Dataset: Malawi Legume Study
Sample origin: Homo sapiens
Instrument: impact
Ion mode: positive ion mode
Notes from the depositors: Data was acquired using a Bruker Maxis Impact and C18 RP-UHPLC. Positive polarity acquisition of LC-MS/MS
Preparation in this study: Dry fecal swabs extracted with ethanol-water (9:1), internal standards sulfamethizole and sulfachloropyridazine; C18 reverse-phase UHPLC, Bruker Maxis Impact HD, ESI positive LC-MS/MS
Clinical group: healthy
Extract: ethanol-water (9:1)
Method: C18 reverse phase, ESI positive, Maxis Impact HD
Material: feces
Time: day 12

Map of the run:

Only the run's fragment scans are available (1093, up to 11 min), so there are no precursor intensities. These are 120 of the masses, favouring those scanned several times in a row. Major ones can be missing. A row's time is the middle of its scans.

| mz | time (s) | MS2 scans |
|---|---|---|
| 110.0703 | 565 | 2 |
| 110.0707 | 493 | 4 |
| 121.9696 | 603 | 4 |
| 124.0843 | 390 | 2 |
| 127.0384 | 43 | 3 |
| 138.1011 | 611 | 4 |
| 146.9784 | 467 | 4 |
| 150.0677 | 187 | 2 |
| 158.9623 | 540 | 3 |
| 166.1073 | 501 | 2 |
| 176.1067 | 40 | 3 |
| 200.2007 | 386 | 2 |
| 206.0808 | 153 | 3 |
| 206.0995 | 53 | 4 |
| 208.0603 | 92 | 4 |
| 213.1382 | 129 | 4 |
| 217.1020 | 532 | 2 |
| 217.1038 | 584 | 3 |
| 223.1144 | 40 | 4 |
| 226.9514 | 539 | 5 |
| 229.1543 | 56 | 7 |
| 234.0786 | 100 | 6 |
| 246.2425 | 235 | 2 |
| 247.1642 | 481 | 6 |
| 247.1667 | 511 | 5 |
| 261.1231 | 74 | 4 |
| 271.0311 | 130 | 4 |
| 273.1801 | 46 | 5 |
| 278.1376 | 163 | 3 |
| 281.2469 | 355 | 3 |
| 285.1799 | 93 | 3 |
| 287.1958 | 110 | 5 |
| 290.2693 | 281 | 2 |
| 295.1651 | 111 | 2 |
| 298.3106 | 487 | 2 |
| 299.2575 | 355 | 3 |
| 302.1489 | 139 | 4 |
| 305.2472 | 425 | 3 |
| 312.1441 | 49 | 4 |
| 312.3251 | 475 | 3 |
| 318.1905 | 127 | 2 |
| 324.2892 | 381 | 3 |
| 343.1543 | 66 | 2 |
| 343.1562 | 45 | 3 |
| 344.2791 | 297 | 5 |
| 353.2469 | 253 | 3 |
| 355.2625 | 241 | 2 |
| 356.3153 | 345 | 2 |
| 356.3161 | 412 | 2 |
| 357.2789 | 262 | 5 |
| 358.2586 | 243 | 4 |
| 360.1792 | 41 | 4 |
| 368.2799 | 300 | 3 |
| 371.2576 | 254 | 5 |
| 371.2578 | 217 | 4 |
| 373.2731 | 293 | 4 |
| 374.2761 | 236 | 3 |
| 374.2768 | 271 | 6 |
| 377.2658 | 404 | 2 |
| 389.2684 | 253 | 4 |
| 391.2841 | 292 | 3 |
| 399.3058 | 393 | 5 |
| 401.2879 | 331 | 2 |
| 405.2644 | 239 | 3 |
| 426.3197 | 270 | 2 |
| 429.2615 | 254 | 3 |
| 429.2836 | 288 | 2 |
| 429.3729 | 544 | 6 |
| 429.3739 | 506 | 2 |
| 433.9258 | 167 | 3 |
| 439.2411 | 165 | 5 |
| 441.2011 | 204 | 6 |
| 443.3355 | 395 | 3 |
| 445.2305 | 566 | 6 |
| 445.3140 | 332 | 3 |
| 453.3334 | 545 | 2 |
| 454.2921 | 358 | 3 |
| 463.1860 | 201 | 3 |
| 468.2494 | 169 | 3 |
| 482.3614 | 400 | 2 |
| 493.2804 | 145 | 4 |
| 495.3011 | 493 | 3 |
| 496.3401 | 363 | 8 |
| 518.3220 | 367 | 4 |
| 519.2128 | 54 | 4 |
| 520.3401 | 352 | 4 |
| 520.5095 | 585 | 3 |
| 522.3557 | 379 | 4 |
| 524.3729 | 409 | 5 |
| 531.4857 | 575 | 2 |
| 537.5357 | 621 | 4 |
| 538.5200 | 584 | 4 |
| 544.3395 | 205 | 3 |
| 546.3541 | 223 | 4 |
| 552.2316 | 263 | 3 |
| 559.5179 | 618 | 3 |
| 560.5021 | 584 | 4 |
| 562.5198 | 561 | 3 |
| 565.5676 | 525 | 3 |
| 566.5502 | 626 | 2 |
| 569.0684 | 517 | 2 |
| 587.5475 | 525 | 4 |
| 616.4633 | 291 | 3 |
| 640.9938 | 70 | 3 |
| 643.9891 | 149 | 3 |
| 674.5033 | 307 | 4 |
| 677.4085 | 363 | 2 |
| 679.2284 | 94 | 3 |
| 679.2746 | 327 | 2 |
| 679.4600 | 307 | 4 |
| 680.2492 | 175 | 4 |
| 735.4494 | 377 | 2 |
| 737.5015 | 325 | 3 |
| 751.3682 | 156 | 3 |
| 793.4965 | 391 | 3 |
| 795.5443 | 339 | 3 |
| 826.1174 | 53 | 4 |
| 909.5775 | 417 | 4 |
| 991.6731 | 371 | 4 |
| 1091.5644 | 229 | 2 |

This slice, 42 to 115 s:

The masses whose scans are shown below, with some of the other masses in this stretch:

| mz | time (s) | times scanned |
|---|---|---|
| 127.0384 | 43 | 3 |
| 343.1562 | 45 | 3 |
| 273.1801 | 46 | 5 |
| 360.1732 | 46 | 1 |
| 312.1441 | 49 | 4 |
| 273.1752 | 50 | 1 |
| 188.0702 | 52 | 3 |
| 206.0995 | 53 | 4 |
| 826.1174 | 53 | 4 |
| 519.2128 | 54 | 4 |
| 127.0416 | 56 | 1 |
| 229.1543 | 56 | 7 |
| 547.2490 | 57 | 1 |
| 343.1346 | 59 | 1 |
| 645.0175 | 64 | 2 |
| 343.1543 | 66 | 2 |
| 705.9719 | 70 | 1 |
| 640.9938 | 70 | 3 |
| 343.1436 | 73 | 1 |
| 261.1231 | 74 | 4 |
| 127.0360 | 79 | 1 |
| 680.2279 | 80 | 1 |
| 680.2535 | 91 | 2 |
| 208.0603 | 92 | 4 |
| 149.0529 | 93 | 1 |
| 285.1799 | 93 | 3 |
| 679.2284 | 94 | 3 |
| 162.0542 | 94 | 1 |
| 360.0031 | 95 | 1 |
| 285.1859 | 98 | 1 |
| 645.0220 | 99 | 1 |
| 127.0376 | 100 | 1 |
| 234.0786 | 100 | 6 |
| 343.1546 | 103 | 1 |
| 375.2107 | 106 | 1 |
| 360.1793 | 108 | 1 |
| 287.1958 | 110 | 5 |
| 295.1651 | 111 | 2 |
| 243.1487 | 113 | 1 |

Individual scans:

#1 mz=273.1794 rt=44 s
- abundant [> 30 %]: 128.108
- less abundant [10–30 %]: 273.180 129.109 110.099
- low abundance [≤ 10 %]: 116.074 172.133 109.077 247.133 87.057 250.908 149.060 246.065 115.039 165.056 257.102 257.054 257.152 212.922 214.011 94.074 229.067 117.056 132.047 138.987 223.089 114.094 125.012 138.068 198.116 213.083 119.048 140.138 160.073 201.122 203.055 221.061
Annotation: C13H25N2O4+; most likely C13H24N2O4 as [M+H]+. No structure assigned. This scan alone may not settle the call. Confidence 0.79.
Annotated peaks:
- 273.180 C13H25N2O4+ precursor
- 257.152 C12H21N2O4+ (CH4 lost)
- 172.133 C9H18NO2+ (C4H7NO2 lost)
- 149.060 C9H9O2+
- 128.108 C7H14NO+ (C6H11NO3 lost)
- 117.056 C5H9O3+ (C8H16N2O lost)
- 115.039 C5H7O3+ (C8H18N2O lost)
- 109.077 C6H9N2+ (C7H16O4 lost)

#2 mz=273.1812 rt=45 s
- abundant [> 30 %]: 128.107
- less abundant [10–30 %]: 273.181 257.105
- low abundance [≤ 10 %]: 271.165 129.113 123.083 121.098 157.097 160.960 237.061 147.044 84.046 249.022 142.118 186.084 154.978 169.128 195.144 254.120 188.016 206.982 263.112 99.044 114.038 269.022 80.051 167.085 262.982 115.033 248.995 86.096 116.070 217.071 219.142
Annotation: C13H25N2O4+; most likely C13H24N2O4 as [M+H]+. No structure assigned. Confidence 0.92. Likely class: Carboxylic acids and derivatives.
Annotated peaks:
- 273.181 C13H25N2O4+ precursor
- 157.097 C7H13N2O2+ (C6H12O2 lost)
- 128.107 C7H14NO+ (C6H11NO3 lost)
- 121.098 C4H13N2O2+ (C9H12O2 lost)

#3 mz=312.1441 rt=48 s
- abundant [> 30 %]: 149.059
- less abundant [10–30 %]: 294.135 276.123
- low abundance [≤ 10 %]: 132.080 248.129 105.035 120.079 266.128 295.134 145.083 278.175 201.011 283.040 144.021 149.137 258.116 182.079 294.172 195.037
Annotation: The ion is C15H22NO6+. Confidence 0.98.
Annotated peaks:
- 294.135 C15H20NO5+ (H2O lost)
- 276.123 C15H18NO4+ (2 H2O lost)
- 248.129 C14H18NO3+ (CH2O2 + H2O lost)
- 149.059 C9H9O2+ (C6H13NO4 lost)
- 132.080 C9H10N+ (C6H12O6 lost)
Structure candidates for C15H21NO6 [M+H]+, most likely first:
- Cc1ccc(C)c(C(=O)NC2COC(O)C(O)C2(C)O)c1O 0.19
- O=C(OCCN1CC(O)C(O)C(O)C1CO)c1ccccc1 (in silico) 0.16
- not listed 0.65

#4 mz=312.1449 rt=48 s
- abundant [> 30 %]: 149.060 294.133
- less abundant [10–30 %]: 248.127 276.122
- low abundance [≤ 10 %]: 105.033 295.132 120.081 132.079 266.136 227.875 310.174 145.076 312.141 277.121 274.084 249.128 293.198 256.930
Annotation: C15H22NO6+; most likely C15H21NO6 as [M+H]+. No structure assigned. Confidence 0.70.
Annotated peaks:
- 312.141 C15H22NO6+ precursor
- 294.133 C15H20NO5+ (H2O lost)
- 276.122 C15H18NO4+ (2 H2O lost)
- 248.127 C14H18NO3+ (CH2O2 + H2O lost)
- 149.060 C9H9O2+ (C6H13NO4 lost)
- 120.081 C8H10N+ (C7H12O6 lost)
- 105.033 C7H5O+
Structure candidates for C15H21NO6 [M+H]+, most likely first:
- Cc1ccc(C)c(C(=O)NC2COC(O)C(O)C2(C)O)c1O 0.19
- O=C(OCCN1CC(O)C(O)C(O)C1CO)c1ccccc1 (in silico) 0.16
- not listed 0.65

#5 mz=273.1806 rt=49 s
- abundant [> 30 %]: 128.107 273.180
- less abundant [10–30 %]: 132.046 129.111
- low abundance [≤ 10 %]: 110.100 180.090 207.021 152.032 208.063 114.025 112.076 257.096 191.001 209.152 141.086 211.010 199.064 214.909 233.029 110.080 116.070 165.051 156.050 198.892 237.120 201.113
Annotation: C13H25N2O4+; most likely C13H24N2O4 as [M+H]+. No structure assigned. Confidence 0.91. Likely class: Carboxylic acids and derivatives.
Annotated peaks:
- 273.180 C13H25N2O4+ precursor
- 132.046 C8H6NO+
- 128.107 C7H14NO+ (C6H11NO3 lost)
- 116.070 C5H10NO2+ (C8H15NO2 lost)
- 112.076 C6H10NO+ (C7H15NO3 lost)

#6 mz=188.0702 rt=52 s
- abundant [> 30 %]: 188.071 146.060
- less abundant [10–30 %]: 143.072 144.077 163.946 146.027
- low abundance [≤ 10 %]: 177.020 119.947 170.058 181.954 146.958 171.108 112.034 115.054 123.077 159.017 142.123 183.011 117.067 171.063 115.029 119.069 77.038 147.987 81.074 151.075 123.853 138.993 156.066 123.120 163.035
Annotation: The ion is C11H10NO2+. Confidence 0.98.
Annotated peaks:
- 188.071 C11H10NO2+ precursor
- 146.060 C9H8NO+ (C2H2O lost)
- 115.054 C9H7+ (C2H3NO2 lost)
- 77.038 C6H5+ (C5H5NO2 lost)

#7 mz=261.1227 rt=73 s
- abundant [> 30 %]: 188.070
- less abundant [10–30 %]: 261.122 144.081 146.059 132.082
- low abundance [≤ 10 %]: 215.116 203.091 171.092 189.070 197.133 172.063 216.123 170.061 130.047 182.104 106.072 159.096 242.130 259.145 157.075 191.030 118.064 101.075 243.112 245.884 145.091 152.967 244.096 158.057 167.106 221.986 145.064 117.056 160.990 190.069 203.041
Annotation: Tentatively 3-(1H-indol-3-yl)-2-(2-oxopropylamino)propanoic acid, CC(=O)CNC(Cc1c[nH]c2ccccc12)C(=O)O (C14H16N2O3, [M+H]+). Confidence 0.60.
Annotated peaks:
- 261.122 C14H17N2O3+ precursor
- 188.070 C11H10NO2+ (C3H7NO lost)
- 171.092 C11H11N2+ (C3H6O3 lost)
- 170.061 C11H8NO+ (C3H9NO2 lost)
- 146.059 C9H8NO+ (C5H9NO2 lost)
- 144.081 C10H10N+ (C4H7NO3 lost)
- 132.082 C9H10N+ (C5H7NO3 lost)
Structure candidates for C14H16N2O3 [M+H]+, most likely first:
- 3-(1H-indol-3-yl)-2-(2-oxopropylamino)propanoic acid, CC(=O)CNC(Cc1c[nH]c2ccccc12)C(=O)O 0.60
- CC(C=O)NC(Cc1c[nH]c2ccccc12)C(=O)O 0.09
- not listed 0.31

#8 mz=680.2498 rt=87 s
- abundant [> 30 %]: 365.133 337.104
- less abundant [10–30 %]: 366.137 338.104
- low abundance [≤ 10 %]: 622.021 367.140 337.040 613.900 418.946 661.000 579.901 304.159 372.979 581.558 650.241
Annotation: Tentative composition C35H35N8O5S+. What was isolated is the M+1 isotope of that ion. Confidence 0.57.

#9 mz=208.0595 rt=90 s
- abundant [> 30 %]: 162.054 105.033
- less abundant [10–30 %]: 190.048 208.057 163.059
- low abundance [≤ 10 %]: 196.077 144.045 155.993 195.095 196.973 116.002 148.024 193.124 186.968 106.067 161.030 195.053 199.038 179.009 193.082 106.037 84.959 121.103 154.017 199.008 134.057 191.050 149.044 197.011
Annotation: Tentative composition C10H10NO4+. Confidence 0.83.
Annotated peaks:
- 162.054 C9H8NO2+ (CH2O2 lost)
- 144.045 C9H6NO+ (CH2O2 + H2O lost)
- 105.033 C7H5O+ (C3H5NO3 lost)

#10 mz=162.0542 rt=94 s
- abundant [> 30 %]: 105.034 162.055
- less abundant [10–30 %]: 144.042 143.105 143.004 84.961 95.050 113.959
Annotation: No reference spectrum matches. Candidate ion formulas, none certain: C9H8NO2+ 0.86. Assuming C9H8NO2+: fragments: 105.034 C7H5O+, 95.050 C6H7O+.

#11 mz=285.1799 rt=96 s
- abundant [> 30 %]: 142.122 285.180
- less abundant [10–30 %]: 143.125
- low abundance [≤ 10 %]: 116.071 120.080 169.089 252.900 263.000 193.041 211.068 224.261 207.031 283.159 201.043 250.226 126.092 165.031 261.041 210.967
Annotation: C14H25N2O4+; most likely C14H24N2O4 as [M+H]+. No structure assigned. Confidence 0.79. Likely class: Carboxylic acids and derivatives. This scan alone may not settle the call.
Annotated peaks:
- 285.180 C14H25N2O4+ precursor
- 142.122 C8H16NO+ (C6H9NO3 lost)
- 116.071 C5H10NO2+ (C9H15NO2 lost)

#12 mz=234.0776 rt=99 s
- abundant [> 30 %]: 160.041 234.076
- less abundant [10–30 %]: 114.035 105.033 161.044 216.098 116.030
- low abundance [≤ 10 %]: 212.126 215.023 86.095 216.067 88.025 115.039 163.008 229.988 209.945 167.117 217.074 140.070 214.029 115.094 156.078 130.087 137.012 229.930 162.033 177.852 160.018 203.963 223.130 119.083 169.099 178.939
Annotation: The ion is C9H16NO4S+. This scan alone may not settle the call.

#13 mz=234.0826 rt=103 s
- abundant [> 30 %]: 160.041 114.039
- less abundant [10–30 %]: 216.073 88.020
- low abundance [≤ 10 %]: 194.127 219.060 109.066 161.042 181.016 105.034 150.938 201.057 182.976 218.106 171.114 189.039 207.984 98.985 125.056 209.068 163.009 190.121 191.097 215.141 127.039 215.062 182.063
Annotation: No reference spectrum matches. Formula: undetermined. Losses from the precursor: H2O to 216.073.

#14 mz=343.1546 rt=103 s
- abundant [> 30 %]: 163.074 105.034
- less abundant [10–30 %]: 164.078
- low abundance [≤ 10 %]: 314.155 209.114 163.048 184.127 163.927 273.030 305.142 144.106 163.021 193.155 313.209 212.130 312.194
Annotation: [M+H]+ of C20H22O5; probably Di(propylene glycol) dibenzoate, CC(COCC(C)OC(=O)c1ccccc1)OC(=O)c1ccccc1 or a near isomer. Confidence 0.75. Likely class: Benzene and substituted derivatives. This scan alone may not settle the call.
Annotated peaks:
- 163.074 C10H11O2+ (C10H12O3 lost)
- 105.034 C7H5O+
Structure candidates for C20H22O5 [M+H]+, most likely first:
- Di(propylene glycol) dibenzoate, CC(COCC(C)OC(=O)c1ccccc1)OC(=O)c1ccccc1 0.35
- 2-(2-benzoyloxypropoxy)propyl benzoate, CC(COC(=O)c1ccccc1)OCC(C)OC(=O)c1ccccc1 0.08
- 3-(3-benzoyloxypropoxy)propyl benzoate, O=C(OCCCOCCCOC(=O)c1ccccc1)c1ccccc1 0.07
- 2-(1-benzoyloxypropan-2-yloxy)propyl benzoate, CC(COC(=O)c1ccccc1)OC(C)COC(=O)c1ccccc1 0.06
- not listed 0.44

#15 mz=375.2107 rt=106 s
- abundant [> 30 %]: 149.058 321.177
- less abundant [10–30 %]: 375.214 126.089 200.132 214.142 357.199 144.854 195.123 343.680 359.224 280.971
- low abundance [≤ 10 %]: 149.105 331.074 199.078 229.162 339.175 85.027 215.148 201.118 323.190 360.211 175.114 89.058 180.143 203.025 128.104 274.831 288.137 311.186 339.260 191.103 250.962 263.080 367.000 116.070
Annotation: Tentative composition C17H31N2O7+. This scan alone may not settle the call. Much of the strong signal is not assigned to this ion.

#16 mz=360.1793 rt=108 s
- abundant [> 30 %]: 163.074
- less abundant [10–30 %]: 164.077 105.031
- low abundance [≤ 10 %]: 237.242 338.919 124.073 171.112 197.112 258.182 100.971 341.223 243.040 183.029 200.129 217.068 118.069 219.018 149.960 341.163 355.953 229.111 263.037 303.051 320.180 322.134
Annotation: [M+NH4]+ of C20H22O5; a weak lead is Di(propylene glycol) dibenzoate, CC(COCC(C)OC(=O)c1ccccc1)OC(=O)c1ccccc1 or something close to it. This scan alone may not settle the call. Confidence 0.63.
Annotated peaks:
- 163.074 C10H11O2+ (C10H15NO3 lost)
Structure candidates for C20H22O5 [M+NH4]+, most likely first:
- Di(propylene glycol) dibenzoate, CC(COCC(C)OC(=O)c1ccccc1)OC(=O)c1ccccc1 0.38
- 2-(2-benzoyloxypropoxy)propyl benzoate, CC(COC(=O)c1ccccc1)OCC(C)OC(=O)c1ccccc1 0.08
- 2-(1-benzoyloxypropan-2-yloxy)propyl benzoate, CC(COC(=O)c1ccccc1)OC(C)COC(=O)c1ccccc1 0.04
- 3-(3-benzoyloxypropoxy)propyl benzoate, O=C(OCCCOCCCOC(=O)c1ccccc1)c1ccccc1 0.03
- not listed 0.47

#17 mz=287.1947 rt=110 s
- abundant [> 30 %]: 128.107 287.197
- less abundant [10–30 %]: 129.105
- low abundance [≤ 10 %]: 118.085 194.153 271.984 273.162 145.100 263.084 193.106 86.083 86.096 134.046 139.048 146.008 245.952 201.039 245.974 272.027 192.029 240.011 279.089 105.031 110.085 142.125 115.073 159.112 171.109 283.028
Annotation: Tentative composition C14H27N2O4+. This scan alone may not settle the call. Confidence 0.68.
Annotated peaks:
- 287.197 C14H27N2O4+ precursor
- 128.107 C7H14NO+ (C7H13NO3 lost)
- 118.085 C5H12NO2+ (C9H15NO2 lost)

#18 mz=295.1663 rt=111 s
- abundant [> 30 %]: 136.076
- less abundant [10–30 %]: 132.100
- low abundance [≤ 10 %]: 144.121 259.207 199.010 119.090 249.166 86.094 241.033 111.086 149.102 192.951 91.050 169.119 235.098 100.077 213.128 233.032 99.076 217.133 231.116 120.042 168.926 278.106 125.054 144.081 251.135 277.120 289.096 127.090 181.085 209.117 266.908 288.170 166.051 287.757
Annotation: [M+H]+ of C15H22N2O4; a weak lead is H-Tyr-Ile-OH, CCC(C)C(NC(=O)C(N)Cc1ccc(O)cc1)C(=O)O or something close to it. Confidence 0.58. Likely class: Carboxylic acids and derivatives.
Annotated peaks:
- 235.098 C13H15O4+ (C2H8N2 lost)
- 217.133 C13H17N2O+ (C2H6O3 lost)
- 209.117 C12H17O3+ (C3H6N2O lost)
- 181.085 C10H13O3+ (C5H10N2O lost)
- 166.051 C8H8NO3+ (C7H15NO lost)
- 144.081 C10H10N+ (C5H13NO4 lost)
- 136.076 C8H10NO+ (C7H13NO3 lost)
- 100.077 C5H10NO+ (C10H13NO3 lost)
- 91.050 C2H7N2O2+

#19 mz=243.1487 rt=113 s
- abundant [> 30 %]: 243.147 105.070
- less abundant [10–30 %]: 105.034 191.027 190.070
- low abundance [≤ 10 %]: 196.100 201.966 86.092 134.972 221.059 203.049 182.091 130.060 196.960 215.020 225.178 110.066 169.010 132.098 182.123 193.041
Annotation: Tentative composition C13H20N2NaO+. Another ion of the same compound would help confirm this.

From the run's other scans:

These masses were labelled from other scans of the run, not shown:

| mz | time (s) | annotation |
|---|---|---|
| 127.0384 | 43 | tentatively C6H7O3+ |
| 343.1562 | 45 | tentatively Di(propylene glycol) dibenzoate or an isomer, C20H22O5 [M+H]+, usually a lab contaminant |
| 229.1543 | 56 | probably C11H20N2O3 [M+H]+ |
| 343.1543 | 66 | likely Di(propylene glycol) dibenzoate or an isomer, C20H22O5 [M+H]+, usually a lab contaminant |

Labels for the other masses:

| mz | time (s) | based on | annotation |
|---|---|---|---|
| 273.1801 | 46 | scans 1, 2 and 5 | probably C13H24N2O4 [M+H]+ |
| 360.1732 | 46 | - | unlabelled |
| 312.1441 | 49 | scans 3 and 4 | probably C15H21NO6 [M+H]+ |
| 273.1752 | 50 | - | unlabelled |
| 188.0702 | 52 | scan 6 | C11H10NO2+ |
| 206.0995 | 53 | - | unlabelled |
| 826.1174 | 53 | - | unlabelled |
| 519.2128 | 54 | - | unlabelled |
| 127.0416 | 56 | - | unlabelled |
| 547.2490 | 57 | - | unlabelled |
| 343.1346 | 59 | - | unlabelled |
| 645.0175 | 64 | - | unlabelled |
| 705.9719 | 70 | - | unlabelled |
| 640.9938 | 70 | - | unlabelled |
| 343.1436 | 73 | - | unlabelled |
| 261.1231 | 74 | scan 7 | tentatively 3-(1H-indol-3-yl)-2-(2-oxopropylamino)propanoic acid, C14H16N2O3 [M+H]+ |
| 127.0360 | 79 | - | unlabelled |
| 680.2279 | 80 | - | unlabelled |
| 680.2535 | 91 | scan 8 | perhaps an isotope peak of C35H35N8O5S+ |
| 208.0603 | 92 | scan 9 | tentatively C10H10NO4+ |
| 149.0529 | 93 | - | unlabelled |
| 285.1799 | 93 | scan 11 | probably C14H24N2O4 [M+H]+ |
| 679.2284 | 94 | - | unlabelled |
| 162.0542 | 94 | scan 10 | unlabelled |
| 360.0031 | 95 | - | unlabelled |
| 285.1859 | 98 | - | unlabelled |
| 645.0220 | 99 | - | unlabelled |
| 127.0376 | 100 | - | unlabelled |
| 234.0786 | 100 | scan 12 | probably C9H16NO4S+ |
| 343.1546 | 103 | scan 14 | likely Di(propylene glycol) dibenzoate or an isomer, C20H22O5 [M+H]+, usually a lab contaminant |
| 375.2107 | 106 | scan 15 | tentatively C17H31N2O7+ (the spectrum may be mixed) |
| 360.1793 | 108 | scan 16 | tentatively Di(propylene glycol) dibenzoate or an isomer, C20H22O5 [M+NH4]+, usually a lab contaminant |
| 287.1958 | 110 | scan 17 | tentatively C14H27N2O4+ |
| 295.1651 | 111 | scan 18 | tentatively H-Tyr-Ile-OH or an isomer, C15H22N2O4 [M+H]+ |
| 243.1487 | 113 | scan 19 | tentatively C13H20N2NaO+ |